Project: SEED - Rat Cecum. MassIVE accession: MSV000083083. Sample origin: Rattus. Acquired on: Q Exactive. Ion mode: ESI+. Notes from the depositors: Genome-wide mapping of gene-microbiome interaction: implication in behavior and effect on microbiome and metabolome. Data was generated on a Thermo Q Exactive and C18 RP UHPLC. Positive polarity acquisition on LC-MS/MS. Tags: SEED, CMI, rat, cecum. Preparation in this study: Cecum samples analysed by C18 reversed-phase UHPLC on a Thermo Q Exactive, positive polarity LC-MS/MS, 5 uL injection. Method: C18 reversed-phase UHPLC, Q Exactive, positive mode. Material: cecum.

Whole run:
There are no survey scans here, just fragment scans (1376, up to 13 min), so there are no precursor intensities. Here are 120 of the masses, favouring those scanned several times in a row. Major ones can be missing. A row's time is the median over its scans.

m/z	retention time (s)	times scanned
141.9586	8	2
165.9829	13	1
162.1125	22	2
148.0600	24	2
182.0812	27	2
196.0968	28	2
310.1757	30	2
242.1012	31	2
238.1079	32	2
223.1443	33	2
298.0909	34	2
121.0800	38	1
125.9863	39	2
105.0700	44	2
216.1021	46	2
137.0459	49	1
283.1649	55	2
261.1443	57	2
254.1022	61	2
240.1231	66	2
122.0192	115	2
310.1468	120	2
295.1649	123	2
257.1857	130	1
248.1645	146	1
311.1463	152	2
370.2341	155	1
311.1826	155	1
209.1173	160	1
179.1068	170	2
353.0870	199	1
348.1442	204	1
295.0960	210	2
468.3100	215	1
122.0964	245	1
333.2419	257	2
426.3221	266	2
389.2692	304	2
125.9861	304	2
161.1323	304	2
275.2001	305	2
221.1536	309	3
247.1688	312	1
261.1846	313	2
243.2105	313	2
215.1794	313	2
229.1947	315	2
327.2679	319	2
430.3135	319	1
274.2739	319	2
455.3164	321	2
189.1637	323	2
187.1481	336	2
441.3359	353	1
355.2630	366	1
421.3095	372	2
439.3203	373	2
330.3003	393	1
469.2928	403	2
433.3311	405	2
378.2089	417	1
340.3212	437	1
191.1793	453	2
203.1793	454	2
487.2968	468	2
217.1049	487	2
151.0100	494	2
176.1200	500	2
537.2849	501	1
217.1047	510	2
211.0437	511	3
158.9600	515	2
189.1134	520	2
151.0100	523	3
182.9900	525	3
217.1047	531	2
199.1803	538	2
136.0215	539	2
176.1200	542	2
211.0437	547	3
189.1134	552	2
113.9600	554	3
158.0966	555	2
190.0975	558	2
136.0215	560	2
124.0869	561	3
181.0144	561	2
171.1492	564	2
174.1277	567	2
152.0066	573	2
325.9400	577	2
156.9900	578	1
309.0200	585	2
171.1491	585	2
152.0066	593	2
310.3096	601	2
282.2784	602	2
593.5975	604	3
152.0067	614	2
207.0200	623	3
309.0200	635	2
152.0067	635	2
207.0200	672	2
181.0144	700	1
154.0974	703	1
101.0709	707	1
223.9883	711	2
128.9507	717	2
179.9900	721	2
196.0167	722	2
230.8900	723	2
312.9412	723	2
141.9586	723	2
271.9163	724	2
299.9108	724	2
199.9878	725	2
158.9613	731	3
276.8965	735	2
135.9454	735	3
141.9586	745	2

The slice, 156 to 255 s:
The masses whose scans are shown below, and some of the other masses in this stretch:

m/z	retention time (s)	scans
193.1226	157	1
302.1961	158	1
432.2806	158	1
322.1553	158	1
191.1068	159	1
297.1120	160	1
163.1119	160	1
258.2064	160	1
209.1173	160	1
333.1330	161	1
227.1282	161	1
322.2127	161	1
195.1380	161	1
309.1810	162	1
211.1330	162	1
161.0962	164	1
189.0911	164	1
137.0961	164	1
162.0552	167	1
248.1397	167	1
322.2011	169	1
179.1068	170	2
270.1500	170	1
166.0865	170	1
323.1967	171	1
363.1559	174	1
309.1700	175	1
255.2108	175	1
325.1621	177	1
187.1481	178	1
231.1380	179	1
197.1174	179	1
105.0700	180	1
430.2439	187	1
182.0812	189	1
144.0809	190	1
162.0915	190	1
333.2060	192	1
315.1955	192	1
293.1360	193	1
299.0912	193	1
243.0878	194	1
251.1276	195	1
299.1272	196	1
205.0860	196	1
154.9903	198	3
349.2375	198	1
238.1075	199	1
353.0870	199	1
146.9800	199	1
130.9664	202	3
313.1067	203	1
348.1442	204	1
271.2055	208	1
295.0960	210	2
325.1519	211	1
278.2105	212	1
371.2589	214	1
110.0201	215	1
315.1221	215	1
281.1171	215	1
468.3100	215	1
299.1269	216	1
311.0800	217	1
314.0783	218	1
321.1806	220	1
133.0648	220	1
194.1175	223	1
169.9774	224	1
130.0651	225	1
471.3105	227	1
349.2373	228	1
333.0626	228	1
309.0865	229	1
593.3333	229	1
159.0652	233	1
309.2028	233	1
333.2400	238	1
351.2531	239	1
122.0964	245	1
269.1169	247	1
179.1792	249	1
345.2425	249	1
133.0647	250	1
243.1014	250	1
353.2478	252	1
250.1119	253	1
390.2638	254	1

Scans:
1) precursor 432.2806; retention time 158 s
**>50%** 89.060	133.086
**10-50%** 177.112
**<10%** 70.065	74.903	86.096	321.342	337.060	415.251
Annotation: Likely Nonaethylene glycol, OCCOCCOCCOCCOCCOCCOCCOCCOCCO (C18H38O10, [M+NH4]+). Likely class: Organooxygen compounds.
Chance of each structure for C18H38O10 [M+NH4]+:
- Nonaethylene glycol, OCCOCCOCCOCCOCCOCCOCCOCCOCCO, p=86%
- none of these, p=14%
Peaks:
- 89.060 C4H9O2+
- 133.086 C6H13O3+
- 177.112 C8H17O4+

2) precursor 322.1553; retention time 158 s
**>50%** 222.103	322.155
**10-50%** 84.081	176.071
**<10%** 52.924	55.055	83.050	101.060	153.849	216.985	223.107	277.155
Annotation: Tentative formulas, best first: C19H20N3O2+ 0.58. If right, neutral C19H19N3O2, [M+H]+. Assuming C19H20N3O2+: assigned ions: 222.103 C14H12N3+, 176.071 C10H10NO2+, 101.060 C5H9O2+, 84.081 C5H10N+, 83.050 C5H7O+, 55.055 C4H7+.

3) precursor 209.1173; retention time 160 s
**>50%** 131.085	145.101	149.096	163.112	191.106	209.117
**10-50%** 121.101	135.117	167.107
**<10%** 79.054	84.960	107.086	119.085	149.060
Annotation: [M+H-H2O]+ of C12H18O4; a weak lead is 12-hydroxyjasmonic acid, O=C(O)CC1CCC(=O)C1CC=CCCO or something close to it.
Chance of each structure for C12H18O4 [M+H-H2O]+:
- 12-hydroxyjasmonic acid, O=C(O)CC1CCC(=O)C1CC=CCCO, p=22%
- 4'-hydroxyjasmonic acid, CC(O)C=CCC1C(=O)CCC1CC(=O)O, p=6%
- none of these, p=72%
Peaks:
- 79.054 C6H7+
- 107.086 C8H11+
- 119.085 C9H11+ (C3H6O3 lost)
- 121.101 C9H13+ (C3H4O3 lost)
- 131.085 C10H11+ (C2H6O3 lost)
- 135.117 C10H15+ (C2H2O3 lost)
- 145.101 C11H13+ (CH2O2 + H2O lost)
- 149.060 C9H9O2+ (C3H8O lost)
- 149.096 C10H13O+ (C2H4O2 lost)
- 163.112 C11H15O+ (CH2O2 lost)
- 167.107 C10H15O2+ (C2H2O lost)
- 191.106 C12H15O2+ (H2O lost)
- 209.117 C12H17O3+ precursor

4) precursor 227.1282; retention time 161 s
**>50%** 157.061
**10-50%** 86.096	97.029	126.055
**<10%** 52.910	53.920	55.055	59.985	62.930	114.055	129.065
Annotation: Small ions: 157.061 C6H9N2O3+, 97.029 C5H5O2+, 86.096 C5H12N+, 55.055 C4H7+. Possible markers: 86.096 (leucine or isoleucine immonium).

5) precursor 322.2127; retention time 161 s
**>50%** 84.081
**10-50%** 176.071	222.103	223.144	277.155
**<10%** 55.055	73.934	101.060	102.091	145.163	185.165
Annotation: Neutral losses: C2H7N to 277.155. Small ions: 102.091 C5H12NO+, 101.060 C5H9O2+, 84.081 C5H10N+. Possible markers: 84.081 (lysine or pipecolate immonium).

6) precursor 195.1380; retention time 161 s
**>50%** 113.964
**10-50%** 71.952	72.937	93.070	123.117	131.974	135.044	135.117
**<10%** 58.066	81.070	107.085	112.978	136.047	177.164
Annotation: Likely formula C12H18O2 ([M+H]+, ion C12H19O2+). Much of the strong signal is not assigned to this ion.

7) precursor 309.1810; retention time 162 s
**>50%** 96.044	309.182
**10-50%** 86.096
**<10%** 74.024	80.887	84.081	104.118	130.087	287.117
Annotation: Best ion formula, uncertain: C16H25N2O4+. This scan alone may not settle the call.
Peaks:
- 74.024 C2H4NO2+
- 84.081 C5H10N+
- 86.096 C5H12N+
- 96.044 C5H6NO+
- 130.087 C6H12NO2+
- 309.182 C16H25N2O4+ precursor

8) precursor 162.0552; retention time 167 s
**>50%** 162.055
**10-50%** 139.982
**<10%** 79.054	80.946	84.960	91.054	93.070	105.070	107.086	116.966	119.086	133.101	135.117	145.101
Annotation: Best ion formula, uncertain: C9H8NO2+. This scan alone may not settle the call.

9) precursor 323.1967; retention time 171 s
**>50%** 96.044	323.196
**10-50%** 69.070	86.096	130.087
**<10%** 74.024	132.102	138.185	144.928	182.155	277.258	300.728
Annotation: Ion formula C17H27N2O4+; adduct and structure open. Likely class: Carboxylic acids and derivatives.
Peaks:
- 69.070 C5H9+
- 74.024 C2H4NO2+
- 86.096 C5H12N+
- 96.044 C5H6NO+
- 130.087 C6H12NO2+
- 132.102 C6H14NO2+
- 182.155 C11H20NO+
- 323.196 C17H27N2O4+ precursor

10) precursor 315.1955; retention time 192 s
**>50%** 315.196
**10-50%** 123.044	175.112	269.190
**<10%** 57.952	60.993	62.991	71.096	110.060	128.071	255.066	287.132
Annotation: Ion formula C20H27O3+; adduct and structure open.
Peaks:
- 60.993 CHO3+
- 123.044 C7H7O2+
- 175.112 C12H15O+
- 269.190 C19H25O+ (CH2O2 lost)
- 315.196 C20H27O3+ precursor

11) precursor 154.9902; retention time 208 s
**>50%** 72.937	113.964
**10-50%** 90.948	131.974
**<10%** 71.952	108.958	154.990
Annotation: Likely inorganic or metal-containing ion.

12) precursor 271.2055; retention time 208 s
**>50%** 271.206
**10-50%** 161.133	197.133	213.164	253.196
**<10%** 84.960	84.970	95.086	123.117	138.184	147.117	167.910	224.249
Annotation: Ion formula C19H27O+; adduct and structure open. Likely class: Steroids and steroid derivatives.
Peaks:
- 95.086 C7H11+
- 123.117 C9H15+
- 147.117 C11H15+
- 161.133 C12H17+
- 197.133 C15H17+ (C4H10O lost)
- 213.164 C16H21+ (C3H6O lost)
- 253.196 C19H25+ (H2O lost)
- 271.206 C19H27O+ precursor

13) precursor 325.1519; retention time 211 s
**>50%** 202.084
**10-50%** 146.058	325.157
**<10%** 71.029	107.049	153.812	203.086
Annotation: Best ion formula, uncertain: C17H22N2NaO3+. This scan alone may not settle the call.
Peaks:
- 107.049 C7H7O+
- 146.058 C7H9NNaO+
- 202.084 C10H13NNaO2+

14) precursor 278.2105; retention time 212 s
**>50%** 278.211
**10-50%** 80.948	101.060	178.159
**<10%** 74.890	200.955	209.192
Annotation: Likely formula C17H27NO2 ([M+H]+, ion C17H28NO2+). This scan alone may not settle the call.
Peaks:
- 101.060 C5H9O2+
- 178.159 C12H20N+
- 278.211 C17H28NO2+ precursor

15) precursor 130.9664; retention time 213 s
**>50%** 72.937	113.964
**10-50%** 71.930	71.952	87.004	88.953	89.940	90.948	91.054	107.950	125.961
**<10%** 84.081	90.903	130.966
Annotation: Likely inorganic or metal-containing ion.

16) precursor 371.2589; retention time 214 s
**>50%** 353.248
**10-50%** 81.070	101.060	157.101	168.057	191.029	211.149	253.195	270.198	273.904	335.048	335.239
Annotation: Ion formula C24H35O3+; adduct and structure open. Likely class: Steroids and steroid derivatives. This scan alone may not settle the call.
Peaks:
- 81.070 C6H9+
- 101.060 C5H9O2+
- 157.101 C12H13+
- 168.057 C12H8O+•
- 211.149 C16H19+
- 253.195 C19H25+
- 270.198 C19H26O+•
- 353.248 C24H33O2+ (H2O lost)

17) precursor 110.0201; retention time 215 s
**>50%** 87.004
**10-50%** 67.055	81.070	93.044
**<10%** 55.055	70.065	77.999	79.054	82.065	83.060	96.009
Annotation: Likely inorganic or metal-containing ion. This scan alone may not settle the call.

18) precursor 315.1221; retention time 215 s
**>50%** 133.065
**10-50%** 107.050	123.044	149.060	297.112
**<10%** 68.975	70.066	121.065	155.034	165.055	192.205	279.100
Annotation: Likely formula C18H18O5 ([M+H]+, ion C18H19O5+).
Chance of each structure for C18H18O5 [M+H]+:
- 5-Hydroxyenterolactone, O=C1OCC(Cc2cccc(O)c2)C1Cc1cc(O)cc(O)c1, p=26%
- 4'-Hydroxyenterolactone, O=C1OCC(Cc2ccc(O)c(O)c2)C1Cc1cccc(O)c1, p=10%
- 4-Hydroxyenterolactone, O=C1OCC(Cc2cccc(O)c2)C1Cc1ccc(O)c(O)c1, p=8%
- 6'-Hydroxyenterolactone, O=C1OCC(Cc2cc(O)ccc2O)C1Cc1cccc(O)c1, p=4%
- 6-Hydroxyenterolactone, O=C1OCC(Cc2cccc(O)c2)C1Cc1cc(O)ccc1O, p=4%
- none of these, p=48%
Peaks:
- 107.050 C7H7O+
- 123.044 C7H7O2+
- 133.065 C9H9O+
- 149.060 C9H9O2+
- 155.034 C7H7O4+
- 165.055 C9H9O3+
- 297.112 C18H17O4+ (H2O lost)

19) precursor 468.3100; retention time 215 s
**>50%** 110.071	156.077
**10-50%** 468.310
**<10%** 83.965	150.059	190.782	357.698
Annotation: Small ions: 156.077 C6H10N3O2+, 110.071 C5H8N3+. Possible markers: 110.071 (histidine immonium).

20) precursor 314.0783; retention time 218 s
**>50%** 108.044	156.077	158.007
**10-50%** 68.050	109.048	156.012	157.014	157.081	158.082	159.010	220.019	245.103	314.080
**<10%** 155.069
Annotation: Small ions: 156.077 C6H10N3O2+, 108.044 C6H6NO+, 68.050 C4H6N+.

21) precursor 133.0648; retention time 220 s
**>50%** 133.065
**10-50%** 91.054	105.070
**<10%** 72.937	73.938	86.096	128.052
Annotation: Neutral losses: CO to 105.070, C2H2O to 91.054. Small ions: 105.070 C8H9+, 91.054 C7H7+, 86.096 C5H12N+. Possible markers: 91.054 (benzyl or tropylium).

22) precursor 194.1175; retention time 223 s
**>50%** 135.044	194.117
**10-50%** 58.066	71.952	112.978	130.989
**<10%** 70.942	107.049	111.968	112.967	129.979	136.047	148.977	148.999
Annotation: Likely formula C11H16NO2 ([M]+, ion C11H16NO2+).
Chance of each structure for C11H16NO2 [M]+:
- (4-carboxyphenyl)methyl-trimethylazanium, C[N+](C)(C)Cc1ccc(C(=O)O)cc1, p=48%
- (3-carboxyphenyl)methyl-trimethylazanium, C[N+](C)(C)Cc1cccc(C(=O)O)c1, p=3%
- none of these, p=49%
Peaks:
- 58.066 C3H8N+
- 107.049 C7H7O+ (C4H9NO lost)
- 135.044 C8H7O2+ (C3H9N lost)
- 194.117 C11H16NO2+ precursor

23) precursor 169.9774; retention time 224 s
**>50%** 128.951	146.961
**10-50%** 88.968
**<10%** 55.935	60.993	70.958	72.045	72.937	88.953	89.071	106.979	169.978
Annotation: Likely inorganic or metal-containing ion.

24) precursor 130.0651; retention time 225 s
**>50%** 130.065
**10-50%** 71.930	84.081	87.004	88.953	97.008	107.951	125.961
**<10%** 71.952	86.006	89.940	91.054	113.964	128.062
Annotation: Ion formula C9H8N+; adduct and structure open. Another ion of the same compound would help confirm this.

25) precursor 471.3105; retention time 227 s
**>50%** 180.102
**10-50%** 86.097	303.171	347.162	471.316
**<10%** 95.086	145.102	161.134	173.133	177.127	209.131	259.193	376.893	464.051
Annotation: Small ions: 173.133 C13H17+, 95.086 C7H11+, 86.097 C5H12N+. Possible markers: 86.097 (leucine or isoleucine immonium).

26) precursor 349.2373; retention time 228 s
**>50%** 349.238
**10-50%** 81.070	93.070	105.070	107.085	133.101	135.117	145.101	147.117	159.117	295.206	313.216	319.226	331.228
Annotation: [M+H]+ of C21H32O4; a weak lead is Alfadolone, CC12CC(=O)C3C(CCC4CC(O)CCC43C)C1CCC2C(=O)CO or something close to it.
Chance of each structure for C21H32O4 [M+H]+:
- Alfadolone, CC12CC(=O)C3C(CCC4CC(O)CCC43C)C1CCC2C(=O)CO, p=46%
- CC(=O)C1(O)CCC2C3CCC4CC(O)CCC4(C)C3C(=O)CC21C, p=20%
- CC(=O)C1CCC2C3CCC4CC(O)C(O)CC4(C)C3C(=O)CC12C, p=7%
- none of these, p=27%
Peaks:
- 81.070 C6H9+
- 93.070 C7H9+
- 105.070 C8H9+
- 107.085 C8H11+
- 133.101 C10H13+
- 135.117 C10H15+
- 145.101 C11H13+
- 147.117 C11H15+
- 159.117 C12H15+
- 295.206 C21H27O+ (3 H2O lost)
- 313.216 C21H29O2+ (2 H2O lost)
- 319.226 C20H31O3+ (CH2O lost)
- 331.228 C21H31O3+ (H2O lost)
- 349.238 C21H33O4+ precursor

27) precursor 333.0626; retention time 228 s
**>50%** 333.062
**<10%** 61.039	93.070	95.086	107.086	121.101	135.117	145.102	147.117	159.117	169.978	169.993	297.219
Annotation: Ion formula C12H14N4NaO4S+; adduct and structure open. Another ion of the same compound would help confirm this.
Peaks:
- 93.070 C7H9+
- 95.086 C7H11+
- 107.086 C8H11+
- 121.101 C9H13+
- 333.062 C12H14N4NaO4S+ precursor

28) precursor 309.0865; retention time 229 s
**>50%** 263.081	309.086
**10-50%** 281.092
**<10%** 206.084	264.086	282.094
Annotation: Likely Flazin, O=C(O)c1cc2c([nH]c3ccccc32)c(-c2ccc(CO)o2)n1 (C17H12N2O4, [M+H]+).
Chance of each structure for C17H12N2O4 [M+H]+:
- Flazin, O=C(O)c1cc2c([nH]c3ccccc32)c(-c2ccc(CO)o2)n1, p=75%
- none of these, p=25%
Peaks:
- 263.081 C16H11N2O2+ (CH2O2 lost)
- 281.092 C16H13N2O3+ (CO lost)
- 309.086 C17H13N2O4+ precursor

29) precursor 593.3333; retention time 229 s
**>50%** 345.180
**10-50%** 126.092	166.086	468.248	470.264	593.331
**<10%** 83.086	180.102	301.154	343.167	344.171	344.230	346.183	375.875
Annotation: [M+H]+ of C33H44N4O6; best candidate, uncertain: Urobilinogen, CCC1=C(C)C(Cc2[nH]c(Cc3[nH]c(CC4NC(=O)C(C)=C4CC)c(C)c3CCC(=O)O)c(CCC(=O)O)c2C)NC1=O. Likely class: Tetrapyrroles and derivatives.
Chance of each structure for C33H44N4O6 [M+H]+:
- Urobilinogen, CCC1=C(C)C(Cc2[nH]c(Cc3[nH]c(CC4NC(=O)C(C)=C4CC)c(C)c3CCC(=O)O)c(CCC(=O)O)c2C)NC1=O, p=53%
- none of these, p=47%
Peaks:
- 83.086 C6H11+
- 126.092 C7H12NO+
- 166.086 C9H12NO2+
- 180.102 C10H14NO2+
- 301.154 C17H21N2O3+
- 345.180 C19H25N2O4+
- 468.248 C26H34N3O5+
- 470.264 C26H36N3O5+
- 593.331 C33H45N4O6+ precursor

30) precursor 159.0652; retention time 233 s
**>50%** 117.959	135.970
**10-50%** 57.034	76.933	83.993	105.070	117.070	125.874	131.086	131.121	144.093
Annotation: Likely inorganic or metal-containing ion. This scan alone may not settle the call.

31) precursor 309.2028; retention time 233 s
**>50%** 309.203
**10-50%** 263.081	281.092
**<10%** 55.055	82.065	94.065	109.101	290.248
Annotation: Small ions: 109.101 C8H13+, 94.065 C6H8N+, 82.065 C5H8N+, 55.055 C4H7+.

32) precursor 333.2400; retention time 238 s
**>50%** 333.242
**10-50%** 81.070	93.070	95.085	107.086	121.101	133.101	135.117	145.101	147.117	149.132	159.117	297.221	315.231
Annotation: Small ions: 149.132 C11H17+, 135.117 C10H15+, 133.101 C10H13+, 121.101 C9H13+, 107.086 C8H11+, 95.085 C7H11+, 93.070 C7H9+, 81.070 C6H9+. Tentative formulas, best first: C15H34N4O2P+ 0.09.

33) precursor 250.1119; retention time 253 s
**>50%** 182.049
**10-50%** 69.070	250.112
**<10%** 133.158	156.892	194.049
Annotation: Likely formula C11H15N5S ([M+H]+, ion C11H16N5S+).
Chance of each structure for C11H15N5S [M+H]+:
- N-(3-methylbut-2-enyl)-2-methylsulfanyl-7H-purin-6-amine, CSc1nc(NCC=C(C)C)c2[nH]cnc2n1, p=22%
- none of these, p=78%
Peaks:
- 69.070 C5H9+
- 182.049 C6H8N5S+ (C5H8 lost)
- 194.049 C7H8N5S+ (C4H8 lost)
- 250.112 C11H16N5S+ precursor

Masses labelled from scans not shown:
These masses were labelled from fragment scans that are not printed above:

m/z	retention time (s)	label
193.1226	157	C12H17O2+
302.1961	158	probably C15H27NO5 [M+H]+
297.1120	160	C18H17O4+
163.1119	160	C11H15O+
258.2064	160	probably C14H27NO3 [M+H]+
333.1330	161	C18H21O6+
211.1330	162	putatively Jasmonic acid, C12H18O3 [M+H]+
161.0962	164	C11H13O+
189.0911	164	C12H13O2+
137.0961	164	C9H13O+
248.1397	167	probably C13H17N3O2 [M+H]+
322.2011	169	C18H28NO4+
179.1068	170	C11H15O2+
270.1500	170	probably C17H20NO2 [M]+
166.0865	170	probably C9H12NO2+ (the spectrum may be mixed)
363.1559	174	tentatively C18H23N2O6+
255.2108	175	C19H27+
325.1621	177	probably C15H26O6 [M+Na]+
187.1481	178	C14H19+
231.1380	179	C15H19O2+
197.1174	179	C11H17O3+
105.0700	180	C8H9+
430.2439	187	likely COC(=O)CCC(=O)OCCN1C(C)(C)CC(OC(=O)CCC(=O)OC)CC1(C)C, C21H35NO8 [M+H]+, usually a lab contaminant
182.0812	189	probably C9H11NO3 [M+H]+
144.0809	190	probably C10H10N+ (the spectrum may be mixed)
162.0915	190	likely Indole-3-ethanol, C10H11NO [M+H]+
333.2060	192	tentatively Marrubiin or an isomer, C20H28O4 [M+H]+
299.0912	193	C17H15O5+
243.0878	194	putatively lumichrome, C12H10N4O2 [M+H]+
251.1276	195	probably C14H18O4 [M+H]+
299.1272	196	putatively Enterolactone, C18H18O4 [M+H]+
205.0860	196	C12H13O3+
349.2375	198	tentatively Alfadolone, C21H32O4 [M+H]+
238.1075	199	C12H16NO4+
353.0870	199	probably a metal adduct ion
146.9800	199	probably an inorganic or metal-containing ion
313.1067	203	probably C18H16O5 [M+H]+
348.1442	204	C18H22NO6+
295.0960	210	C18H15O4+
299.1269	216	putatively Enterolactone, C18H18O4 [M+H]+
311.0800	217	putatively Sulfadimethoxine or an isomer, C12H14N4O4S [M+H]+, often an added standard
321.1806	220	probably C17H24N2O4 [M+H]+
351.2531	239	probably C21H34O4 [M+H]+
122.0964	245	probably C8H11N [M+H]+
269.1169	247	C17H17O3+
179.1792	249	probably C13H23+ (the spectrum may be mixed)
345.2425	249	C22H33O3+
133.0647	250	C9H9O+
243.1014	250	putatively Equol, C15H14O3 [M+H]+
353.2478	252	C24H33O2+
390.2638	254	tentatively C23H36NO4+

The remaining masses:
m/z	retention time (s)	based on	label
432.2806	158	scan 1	likely Nonaethylene glycol, C18H38O10 [M+NH4]+, usually a lab contaminant
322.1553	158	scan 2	unlabelled
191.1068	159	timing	probably [M+H-2H2O]+ of the molecule that gives 209.1173 (tentatively 12-hydroxyjasmonic acid or an isomer)
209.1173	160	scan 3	tentatively 12-hydroxyjasmonic acid or an isomer, C12H18O4 [M+H-H2O]+
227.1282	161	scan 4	unlabelled
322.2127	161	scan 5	unlabelled
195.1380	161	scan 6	probably C12H18O2 [M+H]+ (the spectrum may be mixed)
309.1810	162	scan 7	tentatively C16H25N2O4+
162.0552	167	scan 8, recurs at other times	tentatively C9H8NO2+ (perhaps background, or a peak's tail)
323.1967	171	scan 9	C17H27N2O4+
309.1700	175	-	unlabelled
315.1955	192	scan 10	C20H27O3+
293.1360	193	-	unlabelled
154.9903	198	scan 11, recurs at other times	probably an inorganic or metal-containing ion (perhaps background, or a peak's tail)
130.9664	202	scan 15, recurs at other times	probably an inorganic or metal-containing ion (perhaps background, or a peak's tail)
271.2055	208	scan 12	C19H27O+
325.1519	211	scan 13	tentatively C17H22N2NaO3+
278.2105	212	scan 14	probably C17H27NO2 [M+H]+
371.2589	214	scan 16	probably C24H35O3+
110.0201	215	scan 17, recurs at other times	probably an inorganic or metal-containing ion (perhaps background, or a peak's tail)
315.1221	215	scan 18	probably C18H18O5 [M+H]+
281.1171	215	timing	probably [M+H-H2O]+ of the molecule that gives 299.1269 (putatively Enterolactone)
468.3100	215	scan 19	unlabelled
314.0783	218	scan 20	unlabelled
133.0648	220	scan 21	unlabelled
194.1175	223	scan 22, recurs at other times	probably C11H16NO2 [M]+ (perhaps background, or a peak's tail)
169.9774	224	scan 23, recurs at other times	probably an inorganic or metal-containing ion (perhaps background, or a peak's tail)
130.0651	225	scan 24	probably C9H8N+
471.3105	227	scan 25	unlabelled
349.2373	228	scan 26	tentatively Alfadolone or an isomer, C21H32O4 [M+H]+
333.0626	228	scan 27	probably C12H14N4NaO4S+
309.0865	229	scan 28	likely Flazin, C17H12N2O4 [M+H]+
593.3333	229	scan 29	tentatively Urobilinogen, C33H44N4O6 [M+H]+
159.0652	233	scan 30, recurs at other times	probably an inorganic or metal-containing ion (perhaps background, or a peak's tail)
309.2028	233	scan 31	unlabelled
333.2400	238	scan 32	unlabelled
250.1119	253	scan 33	probably C11H15N5S [M+H]+

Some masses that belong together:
- At 160 s, 2 masses probably come from one molecule, tentatively 12-hydroxyjasmonic acid or an isomer (C12H18O4): 209.1173 [M+H-H2O]+ and 191.1068 [M+H-2H2O]+.
- At 216 s, 2 masses probably come from one molecule, putatively Enterolactone (C18H18O4): 299.1269 [M+H]+ and 281.1171 [M+H-H2O]+.